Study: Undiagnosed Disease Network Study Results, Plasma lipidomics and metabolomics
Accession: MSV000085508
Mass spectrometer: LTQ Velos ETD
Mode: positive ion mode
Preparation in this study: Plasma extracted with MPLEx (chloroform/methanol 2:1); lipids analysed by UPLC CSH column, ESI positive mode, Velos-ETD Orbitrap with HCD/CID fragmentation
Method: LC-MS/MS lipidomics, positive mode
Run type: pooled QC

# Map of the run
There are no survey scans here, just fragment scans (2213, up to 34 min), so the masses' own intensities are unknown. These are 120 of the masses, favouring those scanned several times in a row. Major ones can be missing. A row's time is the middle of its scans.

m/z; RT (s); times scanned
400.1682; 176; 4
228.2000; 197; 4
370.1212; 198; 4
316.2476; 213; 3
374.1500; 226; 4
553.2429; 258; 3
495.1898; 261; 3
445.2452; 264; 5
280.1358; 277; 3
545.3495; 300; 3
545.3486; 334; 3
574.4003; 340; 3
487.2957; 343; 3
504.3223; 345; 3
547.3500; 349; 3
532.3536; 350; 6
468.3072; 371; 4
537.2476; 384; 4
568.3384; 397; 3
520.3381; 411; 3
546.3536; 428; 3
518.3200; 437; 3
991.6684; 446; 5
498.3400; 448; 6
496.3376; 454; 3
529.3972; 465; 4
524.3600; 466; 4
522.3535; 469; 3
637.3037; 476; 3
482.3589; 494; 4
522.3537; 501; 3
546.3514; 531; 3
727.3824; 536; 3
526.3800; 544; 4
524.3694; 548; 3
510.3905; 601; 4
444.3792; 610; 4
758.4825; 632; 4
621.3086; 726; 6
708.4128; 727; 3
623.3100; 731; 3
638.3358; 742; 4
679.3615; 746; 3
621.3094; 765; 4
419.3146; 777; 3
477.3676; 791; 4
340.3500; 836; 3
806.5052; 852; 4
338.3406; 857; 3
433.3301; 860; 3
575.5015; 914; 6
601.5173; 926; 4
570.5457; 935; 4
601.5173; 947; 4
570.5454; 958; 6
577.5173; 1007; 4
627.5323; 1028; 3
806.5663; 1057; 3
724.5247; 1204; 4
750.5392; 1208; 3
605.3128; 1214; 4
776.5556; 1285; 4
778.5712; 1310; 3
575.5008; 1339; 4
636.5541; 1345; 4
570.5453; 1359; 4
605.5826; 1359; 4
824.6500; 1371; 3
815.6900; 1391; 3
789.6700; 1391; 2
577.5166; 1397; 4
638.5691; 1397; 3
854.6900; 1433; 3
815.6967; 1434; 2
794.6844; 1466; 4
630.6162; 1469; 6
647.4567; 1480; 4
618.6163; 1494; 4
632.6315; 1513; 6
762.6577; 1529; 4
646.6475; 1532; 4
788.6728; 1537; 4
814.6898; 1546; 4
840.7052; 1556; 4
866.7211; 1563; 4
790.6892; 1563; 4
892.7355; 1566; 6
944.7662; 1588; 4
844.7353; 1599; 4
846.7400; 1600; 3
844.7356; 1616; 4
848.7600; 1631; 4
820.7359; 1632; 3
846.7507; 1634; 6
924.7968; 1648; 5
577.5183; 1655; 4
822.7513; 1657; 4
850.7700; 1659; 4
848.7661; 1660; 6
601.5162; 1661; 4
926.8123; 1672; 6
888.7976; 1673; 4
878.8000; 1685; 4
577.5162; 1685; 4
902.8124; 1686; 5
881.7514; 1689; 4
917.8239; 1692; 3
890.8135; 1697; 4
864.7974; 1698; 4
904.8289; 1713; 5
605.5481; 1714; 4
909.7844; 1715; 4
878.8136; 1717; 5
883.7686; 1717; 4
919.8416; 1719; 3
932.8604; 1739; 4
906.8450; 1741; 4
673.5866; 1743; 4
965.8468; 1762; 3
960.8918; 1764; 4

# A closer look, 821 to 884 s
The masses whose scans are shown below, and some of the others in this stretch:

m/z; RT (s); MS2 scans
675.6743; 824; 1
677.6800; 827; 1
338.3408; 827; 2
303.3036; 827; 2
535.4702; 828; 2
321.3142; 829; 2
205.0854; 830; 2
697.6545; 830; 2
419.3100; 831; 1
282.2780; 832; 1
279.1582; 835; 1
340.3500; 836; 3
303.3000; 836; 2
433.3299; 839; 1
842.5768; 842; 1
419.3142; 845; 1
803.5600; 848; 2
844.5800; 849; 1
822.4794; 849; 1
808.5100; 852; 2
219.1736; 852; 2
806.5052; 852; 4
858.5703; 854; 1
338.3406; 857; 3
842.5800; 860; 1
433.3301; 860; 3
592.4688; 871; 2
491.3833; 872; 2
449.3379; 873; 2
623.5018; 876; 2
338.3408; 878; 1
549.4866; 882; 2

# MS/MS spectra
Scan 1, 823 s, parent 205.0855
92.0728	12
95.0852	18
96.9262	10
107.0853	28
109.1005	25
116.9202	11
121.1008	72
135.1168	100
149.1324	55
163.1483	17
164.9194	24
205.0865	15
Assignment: Composition C12H13O3+; not identified further. A better scan would help confirm this.

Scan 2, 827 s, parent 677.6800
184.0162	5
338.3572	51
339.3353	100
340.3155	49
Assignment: Ion formula probably C44H87N2O2+. What was isolated is the M+2 isotope of that ion. (p = 0.83)

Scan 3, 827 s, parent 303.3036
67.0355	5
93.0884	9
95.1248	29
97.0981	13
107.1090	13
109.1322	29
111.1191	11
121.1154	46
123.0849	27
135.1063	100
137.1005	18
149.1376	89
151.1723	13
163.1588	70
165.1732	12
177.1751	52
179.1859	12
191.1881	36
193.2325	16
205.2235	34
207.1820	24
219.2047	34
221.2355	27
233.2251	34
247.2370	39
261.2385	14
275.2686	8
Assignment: Composition C22H39+; not identified further. A better scan would help confirm this. Some main peaks are unassigned, so the spectrum may be mixed.

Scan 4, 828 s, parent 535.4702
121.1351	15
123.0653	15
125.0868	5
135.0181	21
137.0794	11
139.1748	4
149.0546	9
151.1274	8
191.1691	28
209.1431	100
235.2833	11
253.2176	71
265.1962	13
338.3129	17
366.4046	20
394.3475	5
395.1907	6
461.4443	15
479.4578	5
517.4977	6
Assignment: Composition C34H63O4+; not identified further. A better scan would help confirm this.

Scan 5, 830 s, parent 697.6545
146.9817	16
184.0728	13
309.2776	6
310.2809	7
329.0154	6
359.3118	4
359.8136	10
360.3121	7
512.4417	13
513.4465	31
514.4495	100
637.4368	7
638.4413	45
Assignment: Composition C44H86N2NaO2+; not identified further. This ion alone may not settle the call.

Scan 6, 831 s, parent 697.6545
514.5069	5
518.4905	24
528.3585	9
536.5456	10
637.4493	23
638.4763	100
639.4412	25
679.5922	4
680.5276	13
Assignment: Composition C44H86N2NaO2+; not identified further. This ion alone may not settle the call. Some main peaks are unassigned, so the spectrum may be mixed.

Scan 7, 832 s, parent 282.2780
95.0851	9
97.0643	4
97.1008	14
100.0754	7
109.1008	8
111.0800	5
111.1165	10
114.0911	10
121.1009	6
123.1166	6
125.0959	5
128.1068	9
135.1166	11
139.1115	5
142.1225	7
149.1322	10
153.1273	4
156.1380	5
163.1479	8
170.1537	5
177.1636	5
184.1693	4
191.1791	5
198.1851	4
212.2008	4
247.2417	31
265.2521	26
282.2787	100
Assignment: Tentatively the lipid FA 18:1 amide (C18H35NO, [M+H]+). (p = 0.53).
Assigned peaks:
- 282.2787 = C18H36NO+ (precursor)
- 265.2521 = C18H33O+
- 247.2417 = C18H31+
- 212.2008 = C13H26NO+
- 198.1851 = C12H24NO+
- 184.1693 = C11H22NO+
- 170.1537 = C10H20NO+
- 156.1380 = C9H18NO+
- 153.1273 = C10H17O+
- 149.1322 = C11H17+
- 142.1225 = C8H16NO+
- 139.1115 = C9H15O+
- 135.1166 = C10H15+
- 128.1068 = C7H14NO+
- 125.0959 = C8H13O+
- 123.1166 = C9H15+
- 121.1009 = C9H13+
- 114.0911 = C6H12NO+
- 111.1165 = C8H15+
- 111.0800 = C7H11O+
- 109.1008 = C8H13+
- 100.0754 = C5H10NO+
- 97.1008 = C7H13+
- 97.0643 = C6H9O+
- 95.0851 = C7H11+

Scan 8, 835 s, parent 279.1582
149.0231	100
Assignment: Ion C16H23O4+, likely [M+H]+ of C16H22O4; structure open. (p = 0.77). Class: Benzene and substituted derivatives.
Ranked candidates for C16H22O4 [M+H]+:
- Dibutyl phthalate, CCCCOC(=O)c1ccccc1C(=O)OCCCC (27%)
- Diisobutyl phthalate, CC(C)COC(=O)c1ccccc1C(=O)OCC(C)C (7%)
- Octyl hydrogen phthalate, CCCCCCCCOC(=O)c1ccccc1C(=O)O (6%)
- something else (60%)
Assigned peaks:
- 149.0231 = C8H5O3+

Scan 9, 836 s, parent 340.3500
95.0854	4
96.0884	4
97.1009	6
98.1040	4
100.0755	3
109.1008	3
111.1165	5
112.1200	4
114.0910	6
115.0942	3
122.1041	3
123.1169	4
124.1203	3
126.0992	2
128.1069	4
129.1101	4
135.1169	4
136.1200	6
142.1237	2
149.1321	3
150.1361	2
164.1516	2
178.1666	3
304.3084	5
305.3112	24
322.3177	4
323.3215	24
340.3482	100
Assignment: Small ions: 135.1169 C10H15+, 128.1069 C7H14NO+, 123.1169 C9H15+, 114.0910 C6H12NO+, 111.1165 C8H15+, 109.1008 C8H13+, 100.0755 C5H10NO+, 97.1009 C7H13+, 95.0854 C7H11+. No formula scored well. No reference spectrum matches.

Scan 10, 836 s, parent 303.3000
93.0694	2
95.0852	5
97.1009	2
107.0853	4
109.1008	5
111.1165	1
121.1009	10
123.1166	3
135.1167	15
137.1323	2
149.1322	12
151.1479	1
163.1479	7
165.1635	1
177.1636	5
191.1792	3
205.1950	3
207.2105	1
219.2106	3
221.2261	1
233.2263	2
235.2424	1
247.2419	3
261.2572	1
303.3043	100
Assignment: Small ions: 111.1165 C8H15+, 97.1009 C7H13+, 95.0852 C7H11+, 93.0694 C7H9+. Tentative formulas, best first: C17H39N2O2+, score 0.13. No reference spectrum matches.

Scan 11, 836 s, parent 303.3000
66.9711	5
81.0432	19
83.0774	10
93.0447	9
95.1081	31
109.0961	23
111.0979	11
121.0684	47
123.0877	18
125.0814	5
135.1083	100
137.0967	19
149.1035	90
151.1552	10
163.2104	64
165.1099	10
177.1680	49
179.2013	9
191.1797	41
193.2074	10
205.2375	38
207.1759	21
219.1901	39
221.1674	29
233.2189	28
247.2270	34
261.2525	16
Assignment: Mass differences fit C3H6 to 261.2525. Small ions: 93.0447 C5H5N2+. No formula scored well. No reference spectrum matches.

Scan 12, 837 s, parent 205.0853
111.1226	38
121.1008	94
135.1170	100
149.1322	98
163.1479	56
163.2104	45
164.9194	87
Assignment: Composition C12H13O3+; not identified further. A better scan would help confirm this.

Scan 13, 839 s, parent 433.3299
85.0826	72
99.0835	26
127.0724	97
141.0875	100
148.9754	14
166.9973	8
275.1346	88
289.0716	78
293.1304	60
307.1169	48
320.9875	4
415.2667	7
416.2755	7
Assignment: Ion formula probably C27H45O4+. A better scan would help confirm this. Some main peaks are unassigned, so the spectrum may be mixed.

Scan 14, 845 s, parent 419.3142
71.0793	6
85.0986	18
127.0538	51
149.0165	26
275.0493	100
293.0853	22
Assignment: Ion formula probably C26H43O4+. Some main peaks are unassigned, so the spectrum may be mixed.

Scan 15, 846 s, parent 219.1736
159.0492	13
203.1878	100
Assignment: Ion formula probably C15H23O+. A better scan would help confirm this. Some main peaks are unassigned, so the spectrum may be mixed.

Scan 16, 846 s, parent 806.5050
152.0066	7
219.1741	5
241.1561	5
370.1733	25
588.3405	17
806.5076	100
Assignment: Tentatively CC(C)Cc1cc(Cn2c(=O)n(Cc3cc(CC(C)C)c(O)c(C(C)(C)C)c3)c(=O)n(Cc3cc(CC(C)C)c(O)c(C(C)(C)C)c3)c2=O)cc(C(C)(C)C)c1O or a related isomer (C48H69N3O6, [M+Na]+). (p = 0.51).
Assigned peaks:
- 806.5076 = C48H69N3NaO6+ (precursor)
- 370.1733 = C18H25N3NaO4+
- 241.1561 = C15H22NaO+
- 219.1741 = C15H23O+
- 152.0066 = C3H3N3NaO3+

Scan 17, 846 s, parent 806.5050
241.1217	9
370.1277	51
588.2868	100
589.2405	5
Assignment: Ion formula probably C48H69N3NaO6+. A better scan would help confirm this.

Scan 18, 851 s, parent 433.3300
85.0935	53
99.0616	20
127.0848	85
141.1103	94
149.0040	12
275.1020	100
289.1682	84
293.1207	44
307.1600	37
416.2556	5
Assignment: Ion formula probably C27H45O4+. A better scan would help confirm this. Some main peaks are unassigned, so the spectrum may be mixed.

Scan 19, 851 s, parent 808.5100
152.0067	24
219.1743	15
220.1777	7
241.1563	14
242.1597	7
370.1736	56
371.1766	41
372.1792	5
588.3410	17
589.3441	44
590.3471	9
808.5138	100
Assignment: Ion formula probably C48H69N3NaO6+. What was isolated is the M+2 isotope of that ion. (p = 0.54)

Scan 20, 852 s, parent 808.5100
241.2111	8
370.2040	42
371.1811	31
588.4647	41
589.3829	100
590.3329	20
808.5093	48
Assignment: Ion formula probably C48H69N3NaO6+. What was isolated is the M+2 isotope of that ion. (p = 0.55)

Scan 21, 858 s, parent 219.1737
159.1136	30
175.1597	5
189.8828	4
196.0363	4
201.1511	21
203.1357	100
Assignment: Ion formula probably C15H23O+. A better scan would help confirm this. Some main peaks are unassigned, so the spectrum may be mixed.

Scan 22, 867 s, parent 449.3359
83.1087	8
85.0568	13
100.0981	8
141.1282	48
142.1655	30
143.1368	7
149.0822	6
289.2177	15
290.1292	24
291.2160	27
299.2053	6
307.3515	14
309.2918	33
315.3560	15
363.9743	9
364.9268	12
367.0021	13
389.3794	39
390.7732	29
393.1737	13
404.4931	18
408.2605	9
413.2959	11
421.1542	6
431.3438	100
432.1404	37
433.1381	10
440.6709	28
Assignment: Ion formula probably C26H45N2O4+. A better scan would help confirm this. Some main peaks are unassigned, so the spectrum may be mixed.

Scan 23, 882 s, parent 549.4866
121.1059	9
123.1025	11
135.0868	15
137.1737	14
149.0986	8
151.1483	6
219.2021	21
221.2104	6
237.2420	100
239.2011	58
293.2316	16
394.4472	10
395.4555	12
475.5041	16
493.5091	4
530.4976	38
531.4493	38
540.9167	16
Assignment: Composition C35H65O4+; not identified further. A better scan would help confirm this.

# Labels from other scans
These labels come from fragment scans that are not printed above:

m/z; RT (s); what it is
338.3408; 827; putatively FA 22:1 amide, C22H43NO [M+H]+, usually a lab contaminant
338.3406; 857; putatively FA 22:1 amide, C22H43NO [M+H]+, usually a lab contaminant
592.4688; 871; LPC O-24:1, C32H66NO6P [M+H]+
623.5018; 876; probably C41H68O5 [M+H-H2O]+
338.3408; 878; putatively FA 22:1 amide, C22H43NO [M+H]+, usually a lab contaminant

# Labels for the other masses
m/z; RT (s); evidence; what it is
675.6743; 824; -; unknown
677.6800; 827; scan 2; perhaps an isotope peak of C44H87N2O2+
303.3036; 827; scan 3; probably C22H39+ (the spectrum may be mixed)
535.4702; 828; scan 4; probably C34H63O4+
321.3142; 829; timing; probably [M+H-NH3]+ of the molecule that gives 338.3408 (putatively FA 22:1 amide), usually a lab contaminant
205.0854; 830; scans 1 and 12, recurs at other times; probably C12H13O3+ (perhaps background, or a peak's tail)
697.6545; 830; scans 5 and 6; probably C44H86N2NaO2+
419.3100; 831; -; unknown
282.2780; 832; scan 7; tentatively FA 18:1 amide, C18H35NO [M+H]+, usually a lab contaminant
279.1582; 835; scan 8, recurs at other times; probably C16H22O4 [M+H]+ (perhaps background, or a peak's tail)
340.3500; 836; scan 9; unknown
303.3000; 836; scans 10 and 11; unknown
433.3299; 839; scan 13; tentatively C27H45O4+ (the spectrum may be mixed)
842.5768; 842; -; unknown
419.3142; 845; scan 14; tentatively C26H43O4+ (the spectrum may be mixed)
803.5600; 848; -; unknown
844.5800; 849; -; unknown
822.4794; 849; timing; probably [M+K]+ of the molecule that gives 806.5052 (C48H69N3O6), usually a lab contaminant
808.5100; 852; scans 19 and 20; perhaps an isotope peak of C48H69N3NaO6+
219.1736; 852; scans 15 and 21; tentatively C15H23O+ (the spectrum may be mixed)
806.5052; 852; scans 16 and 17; tentatively CC(C)Cc1cc(Cn2c(=O)n(Cc3cc(CC(C)C)c(O)c(C(C)(C)C)c3)c(=O)n(Cc3cc(CC(C)C)c(O)c(C(C)(C)C)c3)c2=O)cc(C(C)(C)C)c1O or an isomer, C48H69N3O6 [M+Na]+, usually a lab contaminant
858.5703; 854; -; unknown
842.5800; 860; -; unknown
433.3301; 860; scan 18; tentatively C27H45O4+ (the spectrum may be mixed)
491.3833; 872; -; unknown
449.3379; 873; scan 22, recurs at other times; tentatively C26H45N2O4+ (the spectrum may be mixed) (perhaps background, or a peak's tail)
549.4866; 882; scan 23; probably C35H65O4+

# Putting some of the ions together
- At 827 s, 2 masses probably come from one molecule, putatively FA 22:1 amide (C22H43NO), usually a lab contaminant: 338.3408 [M+H]+ and 321.3142 [M+H-NH3]+.
- At 852 s, 2 masses probably come from one molecule, tentatively CC(C)Cc1cc(Cn2c(=O)n(Cc3cc(CC(C)C)c(O)c(C(C)(C)C)c3)c(=O)n(Cc3cc(CC(C)C)c(O)c(C(C)(C)C)c3)c2=O)cc(C(C)(C)C)c1O or an isomer (C48H69N3O6), usually a lab contaminant: 806.5052 [M+Na]+ and 822.4794 [M+K]+.